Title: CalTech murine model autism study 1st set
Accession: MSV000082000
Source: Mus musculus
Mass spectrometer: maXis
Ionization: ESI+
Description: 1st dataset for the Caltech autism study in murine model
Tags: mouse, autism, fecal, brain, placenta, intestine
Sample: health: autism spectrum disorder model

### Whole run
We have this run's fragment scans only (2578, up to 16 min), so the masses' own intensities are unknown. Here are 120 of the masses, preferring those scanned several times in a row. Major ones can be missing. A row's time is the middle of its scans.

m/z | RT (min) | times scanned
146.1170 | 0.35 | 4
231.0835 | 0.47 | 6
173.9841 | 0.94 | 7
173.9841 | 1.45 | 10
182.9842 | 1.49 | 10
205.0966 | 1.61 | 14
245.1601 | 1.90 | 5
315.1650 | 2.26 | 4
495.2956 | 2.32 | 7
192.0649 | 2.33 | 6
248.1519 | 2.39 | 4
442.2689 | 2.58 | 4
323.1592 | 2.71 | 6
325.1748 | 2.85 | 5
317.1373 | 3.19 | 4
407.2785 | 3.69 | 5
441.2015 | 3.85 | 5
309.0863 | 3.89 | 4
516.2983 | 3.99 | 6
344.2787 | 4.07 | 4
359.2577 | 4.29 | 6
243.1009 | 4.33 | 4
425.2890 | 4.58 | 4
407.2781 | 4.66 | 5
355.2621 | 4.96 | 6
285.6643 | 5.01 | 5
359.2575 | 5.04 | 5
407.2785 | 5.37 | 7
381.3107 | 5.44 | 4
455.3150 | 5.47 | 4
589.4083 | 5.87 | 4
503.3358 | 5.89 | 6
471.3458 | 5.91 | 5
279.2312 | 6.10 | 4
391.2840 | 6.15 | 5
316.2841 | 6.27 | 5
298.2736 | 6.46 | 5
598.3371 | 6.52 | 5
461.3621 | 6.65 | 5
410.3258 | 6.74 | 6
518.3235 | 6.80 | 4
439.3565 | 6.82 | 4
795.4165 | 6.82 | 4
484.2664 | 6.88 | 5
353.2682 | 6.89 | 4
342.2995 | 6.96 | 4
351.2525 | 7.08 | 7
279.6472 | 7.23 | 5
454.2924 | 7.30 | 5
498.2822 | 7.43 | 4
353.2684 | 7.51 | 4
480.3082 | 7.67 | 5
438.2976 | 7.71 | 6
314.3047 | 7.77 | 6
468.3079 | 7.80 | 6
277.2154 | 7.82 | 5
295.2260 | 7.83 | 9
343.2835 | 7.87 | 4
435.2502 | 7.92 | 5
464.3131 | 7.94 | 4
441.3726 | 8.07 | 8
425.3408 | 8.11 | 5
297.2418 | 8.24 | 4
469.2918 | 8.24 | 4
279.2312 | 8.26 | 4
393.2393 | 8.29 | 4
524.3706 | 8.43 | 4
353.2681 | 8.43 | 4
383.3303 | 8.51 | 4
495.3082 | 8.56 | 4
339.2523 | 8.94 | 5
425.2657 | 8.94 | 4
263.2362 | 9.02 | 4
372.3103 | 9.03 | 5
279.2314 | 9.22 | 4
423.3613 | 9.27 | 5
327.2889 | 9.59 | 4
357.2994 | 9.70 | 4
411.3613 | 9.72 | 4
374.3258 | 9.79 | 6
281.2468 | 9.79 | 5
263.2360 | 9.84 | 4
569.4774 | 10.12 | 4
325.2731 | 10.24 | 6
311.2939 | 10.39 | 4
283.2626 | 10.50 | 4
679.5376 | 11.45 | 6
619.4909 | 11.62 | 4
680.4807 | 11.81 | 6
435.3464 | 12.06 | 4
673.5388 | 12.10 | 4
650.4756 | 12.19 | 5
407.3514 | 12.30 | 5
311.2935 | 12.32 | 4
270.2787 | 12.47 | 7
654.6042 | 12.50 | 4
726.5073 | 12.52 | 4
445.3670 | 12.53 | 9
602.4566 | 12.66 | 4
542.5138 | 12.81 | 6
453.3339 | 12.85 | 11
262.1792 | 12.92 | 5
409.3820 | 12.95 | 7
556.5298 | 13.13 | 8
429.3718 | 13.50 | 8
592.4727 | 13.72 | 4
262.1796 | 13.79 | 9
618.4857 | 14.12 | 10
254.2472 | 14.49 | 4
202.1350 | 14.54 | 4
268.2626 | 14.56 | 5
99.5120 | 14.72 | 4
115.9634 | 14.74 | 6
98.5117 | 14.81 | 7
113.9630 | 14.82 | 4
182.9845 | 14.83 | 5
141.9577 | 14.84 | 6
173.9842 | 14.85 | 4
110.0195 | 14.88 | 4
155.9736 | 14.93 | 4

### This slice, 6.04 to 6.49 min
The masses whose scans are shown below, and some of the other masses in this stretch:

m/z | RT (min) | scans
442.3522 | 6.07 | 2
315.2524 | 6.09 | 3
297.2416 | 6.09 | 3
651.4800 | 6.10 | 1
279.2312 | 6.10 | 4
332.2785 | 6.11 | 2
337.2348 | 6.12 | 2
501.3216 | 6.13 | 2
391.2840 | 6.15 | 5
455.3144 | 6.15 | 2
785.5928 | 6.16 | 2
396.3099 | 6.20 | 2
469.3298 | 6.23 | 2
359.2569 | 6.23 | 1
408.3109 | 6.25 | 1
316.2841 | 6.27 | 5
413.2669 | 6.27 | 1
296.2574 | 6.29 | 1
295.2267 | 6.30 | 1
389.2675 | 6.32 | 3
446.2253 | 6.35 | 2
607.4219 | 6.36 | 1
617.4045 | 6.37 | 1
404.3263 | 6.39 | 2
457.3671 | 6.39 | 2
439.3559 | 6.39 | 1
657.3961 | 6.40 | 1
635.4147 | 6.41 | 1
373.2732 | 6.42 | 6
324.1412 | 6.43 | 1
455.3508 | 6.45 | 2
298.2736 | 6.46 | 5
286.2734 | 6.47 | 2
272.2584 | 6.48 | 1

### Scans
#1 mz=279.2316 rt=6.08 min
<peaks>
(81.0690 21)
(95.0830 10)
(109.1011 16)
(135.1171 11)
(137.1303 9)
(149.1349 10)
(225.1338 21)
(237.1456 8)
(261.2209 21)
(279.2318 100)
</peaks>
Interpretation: Neutral losses: H2O to 261.2209. Assigned ions: 261.2209 C18H29O+, 135.1171 C10H15+, 109.1011 C8H13+, 81.0690 C6H9+. Ion formula C18H31O2+; adduct and structure open.

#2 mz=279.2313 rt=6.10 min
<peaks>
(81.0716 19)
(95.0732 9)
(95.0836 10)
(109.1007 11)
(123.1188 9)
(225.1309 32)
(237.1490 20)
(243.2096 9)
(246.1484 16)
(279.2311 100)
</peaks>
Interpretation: Neutral losses: 2 H2O to 243.2096. Ion formula C18H31O2+; adduct and structure open.

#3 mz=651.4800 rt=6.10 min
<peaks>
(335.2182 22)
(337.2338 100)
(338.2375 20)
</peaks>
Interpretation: Best ion formula, uncertain: C36H68NaO8+. Another ion of the same compound would help confirm this. Estimated probability 0.52.

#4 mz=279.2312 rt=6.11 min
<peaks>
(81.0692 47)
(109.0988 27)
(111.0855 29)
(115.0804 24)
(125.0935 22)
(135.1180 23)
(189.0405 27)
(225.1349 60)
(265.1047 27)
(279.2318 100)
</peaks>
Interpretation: Best ion formula, uncertain: C18H31O2+. Some main peaks are unassigned, so the spectrum may be mixed.

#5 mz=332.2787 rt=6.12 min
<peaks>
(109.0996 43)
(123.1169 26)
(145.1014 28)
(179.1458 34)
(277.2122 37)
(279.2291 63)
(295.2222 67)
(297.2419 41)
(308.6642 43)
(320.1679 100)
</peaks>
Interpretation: Neutral losses: H2O + NH3 to 297.2419. Fragment formulas: 297.2419 C18H33O3+, 145.1014 C11H13+, 123.1169 C9H15+. Best ion formula, uncertain: C18H38NO4+. Some main peaks are unassigned, so the spectrum may be mixed.

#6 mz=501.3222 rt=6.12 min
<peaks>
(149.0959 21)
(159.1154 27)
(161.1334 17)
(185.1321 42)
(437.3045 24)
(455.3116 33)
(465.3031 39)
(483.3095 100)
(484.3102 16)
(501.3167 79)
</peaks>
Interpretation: Neutral losses: H2O to 483.3095, CH2O2 + H2O to 437.3045. By mass alone: 149.0959 C10H13O+. Formula: undetermined. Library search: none.

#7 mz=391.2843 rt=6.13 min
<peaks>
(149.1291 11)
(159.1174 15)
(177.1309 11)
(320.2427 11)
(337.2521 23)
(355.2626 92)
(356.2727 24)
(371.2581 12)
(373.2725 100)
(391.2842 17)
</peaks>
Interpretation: Peaks explained: 373.2725 C24H37O3+, 355.2626 C24H35O2+, 337.2521 C24H33O+. Ion formula C24H39O4+; adduct and structure open. Estimated probability 0.99. Class: Steroids and steroid derivatives.

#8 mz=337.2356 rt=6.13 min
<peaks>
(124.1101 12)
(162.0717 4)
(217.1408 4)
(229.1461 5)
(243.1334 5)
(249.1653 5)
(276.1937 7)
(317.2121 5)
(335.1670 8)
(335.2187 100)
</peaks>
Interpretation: Best ion formula, uncertain: C20H33O4+.

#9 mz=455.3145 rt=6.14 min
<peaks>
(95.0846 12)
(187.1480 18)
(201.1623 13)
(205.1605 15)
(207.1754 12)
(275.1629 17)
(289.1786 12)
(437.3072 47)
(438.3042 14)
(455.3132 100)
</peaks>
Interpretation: Fragments: 275.1629 C17H23O3+, 187.1480 C14H19+. Ion formula C29H43O4+; adduct and structure open.

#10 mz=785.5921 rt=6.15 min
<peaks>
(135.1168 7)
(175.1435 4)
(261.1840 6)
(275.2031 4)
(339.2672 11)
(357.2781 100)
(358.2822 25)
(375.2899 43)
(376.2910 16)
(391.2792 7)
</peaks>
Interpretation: Peaks explained: 357.2781 C24H37O2+, 339.2672 C24H35O+, 261.1840 C17H25O2+, 135.1168 C10H15+. [2M+H]+, C24H40O4, CC(CCC(=O)O)C1CCC2C3CCC4CC(O)CCC4(C)C3CC(O)C12C, Deoxycholic acid [level 2] Alternative with the same formula: Isodeoxycholic acid (CC(CCC(=O)O)C1CCC2C3C(O)CC4CCCCC4(C)C3CC(O)C12C). Class: Lipids and lipid-like molecules > Steroids and steroid derivatives.

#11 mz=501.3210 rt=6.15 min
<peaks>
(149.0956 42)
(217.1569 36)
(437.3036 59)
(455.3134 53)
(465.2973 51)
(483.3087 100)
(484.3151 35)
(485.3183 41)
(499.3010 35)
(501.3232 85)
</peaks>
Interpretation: Neutral losses: H2O to 483.3087, CH2O2 to 455.3134, CH2O2 + H2O to 437.3036. By mass alone: 149.0956 C10H13O+. Formula: undetermined. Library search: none.

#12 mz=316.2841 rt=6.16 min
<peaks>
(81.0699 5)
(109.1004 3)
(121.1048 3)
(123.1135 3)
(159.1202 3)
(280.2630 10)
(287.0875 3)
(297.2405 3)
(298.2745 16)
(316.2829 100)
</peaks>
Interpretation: Neutral losses: 2 H2O to 280.2630. Assigned product ions: 280.2630 C18H34NO+, 81.0699 C6H9+. Best ion formula, uncertain: C18H38NO3+.

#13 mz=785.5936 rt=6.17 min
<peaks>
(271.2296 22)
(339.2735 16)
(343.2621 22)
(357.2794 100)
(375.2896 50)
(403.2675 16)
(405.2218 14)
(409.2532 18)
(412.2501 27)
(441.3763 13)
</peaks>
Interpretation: Best ion formula, uncertain: C48H81O8+. This scan alone may not settle the call.

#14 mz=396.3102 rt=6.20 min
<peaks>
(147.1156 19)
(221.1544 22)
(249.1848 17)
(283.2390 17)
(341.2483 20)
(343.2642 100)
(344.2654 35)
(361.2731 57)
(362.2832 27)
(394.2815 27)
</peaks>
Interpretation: Neutral losses: H2O + NH3 to 361.2731. Assigned product ions: 361.2731 C23H37O3+, 249.1848 C16H25O2+, 147.1156 C11H15+. Best ion formula, uncertain: C23H42NO4+.

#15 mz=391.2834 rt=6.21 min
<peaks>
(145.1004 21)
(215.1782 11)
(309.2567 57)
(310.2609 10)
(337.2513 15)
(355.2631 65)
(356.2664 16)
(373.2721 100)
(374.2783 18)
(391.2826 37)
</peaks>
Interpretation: Neutral losses: H2O to 373.2721, 3 H2O to 337.2513. [M+H]+ of C24H38O4; probably 12-Ketolithocholic acid, CC(CCC(=O)O)C1CCC2C3CCC4CC(O)CCC4(C)C3CC(=O)C12C or a near isomer. Estimated probability 0.85. Class: Steroids and steroid derivatives.
Structure candidates for C24H38O4 [M+H]+, most likely first:
- 12-Ketolithocholic acid, CC(CCC(=O)O)C1CCC2C3CCC4CC(O)CCC4(C)C3CC(=O)C12C, p=34%
- CC(CCC(=O)O)C1CCC2C3CCC4CCCCC4(C)C3C(=O)C(O)C12C, p=7%
- 3beta-Hydroxy-11-oxo-5beta-cholan-24-oic Acid, CC(CCC(=O)O)C1CCC2C3CCC4CC(O)CCC4(C)C3C(=O)CC12C, p=4%
- 3a,7k-chenodeoxy-cholic-acid, CC(CCC(=O)O)C1CCC2C3C(=O)CC4CC(O)CCC4(C)C3CCC12C, p=4%
- 7beta-Hydroxy-12-oxo-5beta-cholan-24-oic Acid, CC(CCC(=O)O)C1CCC2C3C(O)CC4CCCCC4(C)C3CC(=O)C12C, p=4%
- not listed, p=47%

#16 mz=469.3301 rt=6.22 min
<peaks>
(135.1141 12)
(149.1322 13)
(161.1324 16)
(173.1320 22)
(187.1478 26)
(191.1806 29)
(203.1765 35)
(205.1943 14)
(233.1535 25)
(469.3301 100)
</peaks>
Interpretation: Assigned product ions: 233.1535 C15H21O2+, 187.1478 C14H19+, 173.1320 C13H17+, 161.1324 C12H17+. Ion formula C30H45O4+; adduct and structure open.

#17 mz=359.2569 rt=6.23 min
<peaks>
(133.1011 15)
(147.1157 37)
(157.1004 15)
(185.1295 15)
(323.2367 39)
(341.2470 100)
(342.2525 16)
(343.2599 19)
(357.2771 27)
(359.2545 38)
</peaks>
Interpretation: Assigned ions: 341.2470 C23H33O2+, 323.2367 C23H31O+, 147.1157 C11H15+, 133.1011 C10H13+. Ion formula C23H35O3+; adduct and structure open. Estimated probability 1.00.

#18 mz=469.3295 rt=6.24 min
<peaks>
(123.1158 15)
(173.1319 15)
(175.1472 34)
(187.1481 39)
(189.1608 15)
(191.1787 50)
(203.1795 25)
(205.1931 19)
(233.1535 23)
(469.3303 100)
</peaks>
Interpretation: Assigned ions: 203.1795 C15H23+, 191.1787 C14H23+, 187.1481 C14H19+, 175.1472 C13H19+. Ion formula C30H45O4+; adduct and structure open. Estimated probability 0.94. Class: Prenol lipids.

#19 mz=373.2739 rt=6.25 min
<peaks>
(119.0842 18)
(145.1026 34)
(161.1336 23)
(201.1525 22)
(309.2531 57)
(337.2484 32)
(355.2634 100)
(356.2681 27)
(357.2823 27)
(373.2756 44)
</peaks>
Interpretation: Neutral losses: H2O to 355.2634. Best ion formula, uncertain: C24H37O3+.

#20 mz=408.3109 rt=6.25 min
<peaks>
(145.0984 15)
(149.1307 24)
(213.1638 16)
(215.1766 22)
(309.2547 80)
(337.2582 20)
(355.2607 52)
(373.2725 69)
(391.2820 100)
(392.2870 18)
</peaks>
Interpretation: Neutral losses: H2O + NH3 to 373.2725. Formula: undetermined. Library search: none.

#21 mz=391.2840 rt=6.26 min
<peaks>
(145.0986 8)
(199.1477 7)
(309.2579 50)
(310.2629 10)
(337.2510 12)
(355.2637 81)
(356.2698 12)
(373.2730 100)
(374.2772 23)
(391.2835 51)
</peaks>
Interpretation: Neutral losses: H2O to 373.2730, 3 H2O to 337.2510. Ion formula C24H39O4+; adduct and structure open. This scan alone may not settle the call.

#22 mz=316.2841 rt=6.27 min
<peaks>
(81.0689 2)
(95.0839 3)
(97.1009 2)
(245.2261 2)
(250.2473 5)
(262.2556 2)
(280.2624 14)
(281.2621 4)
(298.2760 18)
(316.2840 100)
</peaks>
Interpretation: Neutral losses: 2 H2O to 280.2624. Assigned product ions: 280.2624 C18H34NO+, 245.2261 C18H29+, 97.1009 C7H13+, 81.0689 C6H9+. Likely formula C18H37NO3 ([M+H]+, ion C18H38NO3+).

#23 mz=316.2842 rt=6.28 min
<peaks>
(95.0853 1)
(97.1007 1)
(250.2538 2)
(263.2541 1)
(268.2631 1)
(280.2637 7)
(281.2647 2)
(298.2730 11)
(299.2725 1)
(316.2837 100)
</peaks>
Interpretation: Neutral losses: H2O to 298.2730, 2 H2O to 280.2637. Ion formula C18H38NO3+; adduct and structure open. This scan alone may not settle the call.

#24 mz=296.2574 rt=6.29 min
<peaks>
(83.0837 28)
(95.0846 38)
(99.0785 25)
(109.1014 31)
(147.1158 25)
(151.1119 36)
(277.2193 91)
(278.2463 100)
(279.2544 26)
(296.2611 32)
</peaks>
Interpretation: Neutral losses: H2O to 278.2463. Assigned product ions: 278.2463 C18H32NO+, 151.1119 C10H15O+, 147.1158 C11H15+, 109.1014 C8H13+, 95.0846 C7H11+. Ion formula C18H34NO2+; adduct and structure open. Some main peaks are unassigned, so the spectrum may be mixed.

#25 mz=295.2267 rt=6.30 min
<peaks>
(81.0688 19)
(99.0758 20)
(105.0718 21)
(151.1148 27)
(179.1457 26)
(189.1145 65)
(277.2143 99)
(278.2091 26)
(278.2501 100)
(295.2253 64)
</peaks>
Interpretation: Assigned product ions: 277.2143 C18H29O2+, 81.0688 C6H9+. Ion formula C18H31O3+; adduct and structure open. Some main peaks are unassigned, so the spectrum may be mixed.

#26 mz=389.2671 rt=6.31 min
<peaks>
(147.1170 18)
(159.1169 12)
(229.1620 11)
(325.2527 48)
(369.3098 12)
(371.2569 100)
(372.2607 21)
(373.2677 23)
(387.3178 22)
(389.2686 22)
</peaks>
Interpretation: Neutral losses: H2O to 371.2569. Fragments: 371.2569 C24H35O3+, 159.1169 C12H15+, 147.1170 C11H15+. Ion formula C24H37O4+; adduct and structure open.

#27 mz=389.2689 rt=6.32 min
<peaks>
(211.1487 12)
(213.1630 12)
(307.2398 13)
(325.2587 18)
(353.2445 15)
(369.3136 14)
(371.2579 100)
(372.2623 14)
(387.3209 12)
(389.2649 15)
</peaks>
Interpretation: Neutral losses: H2O to 371.2579. Likely formula C24H36O4 ([M+H]+, ion C24H37O4+). This scan alone may not settle the call. Estimated probability 0.72.
Structure candidates for C24H36O4 [M+H]+, most likely first:
- 3,12-Diketocholanic acid, CC(CCC(=O)O)C1CCC2C3CCC4CC(=O)CCC4(C)C3CC(=O)C12C, p=22%
- 9(11),(5beta)-Cholenic acid-3alpha-ol-12-one, CC(CCC(=O)O)C1CCC2C3CCC4CC(O)CCC4(C)C3=CC(=O)C12C, p=12%
- 7,12-Dioxo-5beta-cholan-24-oic acid, CC(CCC(=O)O)C1CCC2C3C(=O)CC4CCCCC4(C)C3CC(=O)C12C, p=7%
- 3alpha-Hydroxy-12-oxo-5beta-chol-8(14)-en-24-oic Acid, CC(CCC(=O)O)C1CCC2=C3CCC4CC(O)CCC4(C)C3CC(=O)C21C, p=6%
- 3alpha-Hydroxy-12-oxo-5beta-chol-8-en-24-oic Acid, CC(CCC(=O)O)C1CCC2C3=C(CC(=O)C21C)C1(C)CCC(O)CC1CC3, p=5%
- not listed, p=48%

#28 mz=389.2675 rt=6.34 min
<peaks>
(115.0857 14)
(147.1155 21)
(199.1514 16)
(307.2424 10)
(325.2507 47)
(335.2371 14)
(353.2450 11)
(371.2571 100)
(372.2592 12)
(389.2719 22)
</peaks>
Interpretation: Neutral losses: H2O to 371.2571, 2 H2O to 353.2450, CH2O2 + H2O to 325.2507. Fragments: 371.2571 C24H35O3+, 353.2450 C24H33O2+, 325.2507 C23H33O+, 147.1155 C11H15+. Likely formula C24H36O4 ([M+H]+, ion C24H37O4+). Estimated probability 0.77.
Structure candidates for C24H36O4 [M+H]+, most likely first:
- 3,12-Diketocholanic acid, CC(CCC(=O)O)C1CCC2C3CCC4CC(=O)CCC4(C)C3CC(=O)C12C, p=25%
- 9(11),(5beta)-Cholenic acid-3alpha-ol-12-one, CC(CCC(=O)O)C1CCC2C3CCC4CC(O)CCC4(C)C3=CC(=O)C12C, p=14%
- 7,12-Dioxo-5beta-cholan-24-oic acid, CC(CCC(=O)O)C1CCC2C3C(=O)CC4CCCCC4(C)C3CC(=O)C12C, p=7%
- 3alpha-Hydroxy-12-oxo-5beta-chol-8(14)-en-24-oic Acid, CC(CCC(=O)O)C1CCC2=C3CCC4CC(O)CCC4(C)C3CC(=O)C21C, p=7%
- 3alpha-Hydroxy-12-oxo-5beta-chol-8-en-24-oic Acid, CC(CCC(=O)O)C1CCC2C3=C(CC(=O)C21C)C1(C)CCC(O)CC1CC3, p=6%
- not listed, p=41%

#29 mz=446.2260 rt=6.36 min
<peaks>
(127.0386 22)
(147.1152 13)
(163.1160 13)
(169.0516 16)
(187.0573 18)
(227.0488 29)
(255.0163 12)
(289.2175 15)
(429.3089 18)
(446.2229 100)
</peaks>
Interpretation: By mass alone: 127.0386 C6H7O3+. Formula: undetermined. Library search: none.

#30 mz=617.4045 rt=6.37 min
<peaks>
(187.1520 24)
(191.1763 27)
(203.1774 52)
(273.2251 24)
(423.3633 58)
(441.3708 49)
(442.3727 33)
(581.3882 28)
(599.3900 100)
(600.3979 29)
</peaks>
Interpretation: Neutral losses: C6H8O6 to 441.3708. Peaks explained: 599.3900 C36H55O7+, 441.3708 C30H49O2+. Best ion formula, uncertain: C36H57O8+.

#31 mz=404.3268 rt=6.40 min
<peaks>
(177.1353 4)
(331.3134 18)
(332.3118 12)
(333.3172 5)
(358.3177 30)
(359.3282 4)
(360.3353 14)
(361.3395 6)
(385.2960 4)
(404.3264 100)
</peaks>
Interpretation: Neutral losses: CO2 to 360.3353. Formula: undetermined. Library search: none.

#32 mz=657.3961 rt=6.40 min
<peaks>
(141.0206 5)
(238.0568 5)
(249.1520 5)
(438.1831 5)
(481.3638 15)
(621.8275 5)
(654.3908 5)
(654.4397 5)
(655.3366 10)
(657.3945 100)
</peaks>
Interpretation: Neutral losses: C6H8O6 to 481.3638. Best ion formula, uncertain: C36H58NaO9+.

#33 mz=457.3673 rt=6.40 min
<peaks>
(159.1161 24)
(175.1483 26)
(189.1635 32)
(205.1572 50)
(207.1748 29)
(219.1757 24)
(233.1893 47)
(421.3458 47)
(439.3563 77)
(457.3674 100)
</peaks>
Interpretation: Fragment formulas: 439.3563 C30H47O2+, 205.1572 C14H21O+. Ion formula C30H49O3+; adduct and structure open. Estimated probability 1.00.

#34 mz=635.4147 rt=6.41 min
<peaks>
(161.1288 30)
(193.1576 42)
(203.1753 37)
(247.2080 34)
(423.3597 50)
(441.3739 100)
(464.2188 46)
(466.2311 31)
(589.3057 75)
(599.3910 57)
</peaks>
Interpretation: Neutral losses: 2 H2O to 599.3910. Ion formula C36H59O9+; adduct and structure open. This scan alone may not settle the call. Some main peaks are unassigned, so the spectrum may be mixed.

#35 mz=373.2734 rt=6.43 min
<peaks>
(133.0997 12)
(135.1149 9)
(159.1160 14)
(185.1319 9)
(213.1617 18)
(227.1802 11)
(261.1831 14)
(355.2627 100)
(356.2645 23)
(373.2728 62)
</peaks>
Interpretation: Ion formula C24H37O3+; adduct and structure open. Estimated probability 1.00. Class: Steroids and steroid derivatives.

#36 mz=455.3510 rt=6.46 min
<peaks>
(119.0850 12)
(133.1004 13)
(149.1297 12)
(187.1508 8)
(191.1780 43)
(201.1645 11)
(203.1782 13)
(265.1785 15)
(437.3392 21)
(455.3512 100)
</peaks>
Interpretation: Assigned product ions: 437.3392 C30H45O2+, 265.1785 C16H25O3+, 203.1782 C15H23+, 191.1780 C14H23+, 133.1004 C10H13+, 119.0850 C9H11+. Ion formula C30H47O3+; adduct and structure open. Estimated probability 1.00.

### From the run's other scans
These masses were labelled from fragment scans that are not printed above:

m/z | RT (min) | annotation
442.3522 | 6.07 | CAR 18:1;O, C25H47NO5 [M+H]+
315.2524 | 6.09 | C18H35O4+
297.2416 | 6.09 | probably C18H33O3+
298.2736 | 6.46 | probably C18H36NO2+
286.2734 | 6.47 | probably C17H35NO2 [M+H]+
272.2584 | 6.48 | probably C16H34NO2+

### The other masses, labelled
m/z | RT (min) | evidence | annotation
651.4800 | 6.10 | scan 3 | tentatively C36H68NaO8+
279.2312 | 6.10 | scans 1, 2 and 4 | probably C18H31O2+
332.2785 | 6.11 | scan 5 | tentatively C18H38NO4+ (the spectrum may be mixed)
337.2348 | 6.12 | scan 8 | tentatively C20H33O4+
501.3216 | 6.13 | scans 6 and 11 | unassigned
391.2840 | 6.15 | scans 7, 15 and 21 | likely 12-Ketolithocholic acid or an isomer, C24H38O4 [M+H]+
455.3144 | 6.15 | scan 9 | probably C29H43O4+
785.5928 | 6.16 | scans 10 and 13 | putatively Deoxycholic acid or an isomer, C24H40O4 [2M+H]+
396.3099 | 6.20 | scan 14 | tentatively C23H42NO4+
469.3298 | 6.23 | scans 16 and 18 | probably C30H45O4+
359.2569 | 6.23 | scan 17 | C23H35O3+
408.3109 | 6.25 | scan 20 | unassigned
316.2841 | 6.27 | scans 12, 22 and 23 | probably C18H37NO3 [M+H]+
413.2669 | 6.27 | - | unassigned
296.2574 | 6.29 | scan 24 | probably C18H34NO2+ (the spectrum may be mixed)
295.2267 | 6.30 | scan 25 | probably C18H31O3+ (the spectrum may be mixed)
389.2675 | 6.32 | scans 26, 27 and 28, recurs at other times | probably C24H36O4 [M+H]+ (perhaps background, or a peak's tail)
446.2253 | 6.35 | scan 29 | unassigned
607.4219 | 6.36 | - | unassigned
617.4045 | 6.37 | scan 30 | tentatively C36H57O8+
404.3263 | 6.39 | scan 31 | unassigned
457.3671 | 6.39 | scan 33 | C30H49O3+
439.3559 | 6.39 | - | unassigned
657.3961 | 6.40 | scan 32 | tentatively C36H58NaO9+
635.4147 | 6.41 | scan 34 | probably C36H59O9+ (the spectrum may be mixed)
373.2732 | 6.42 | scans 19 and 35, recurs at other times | tentatively C24H37O3+ (perhaps background, or a peak's tail)
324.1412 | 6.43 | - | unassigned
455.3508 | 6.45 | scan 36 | C30H47O3+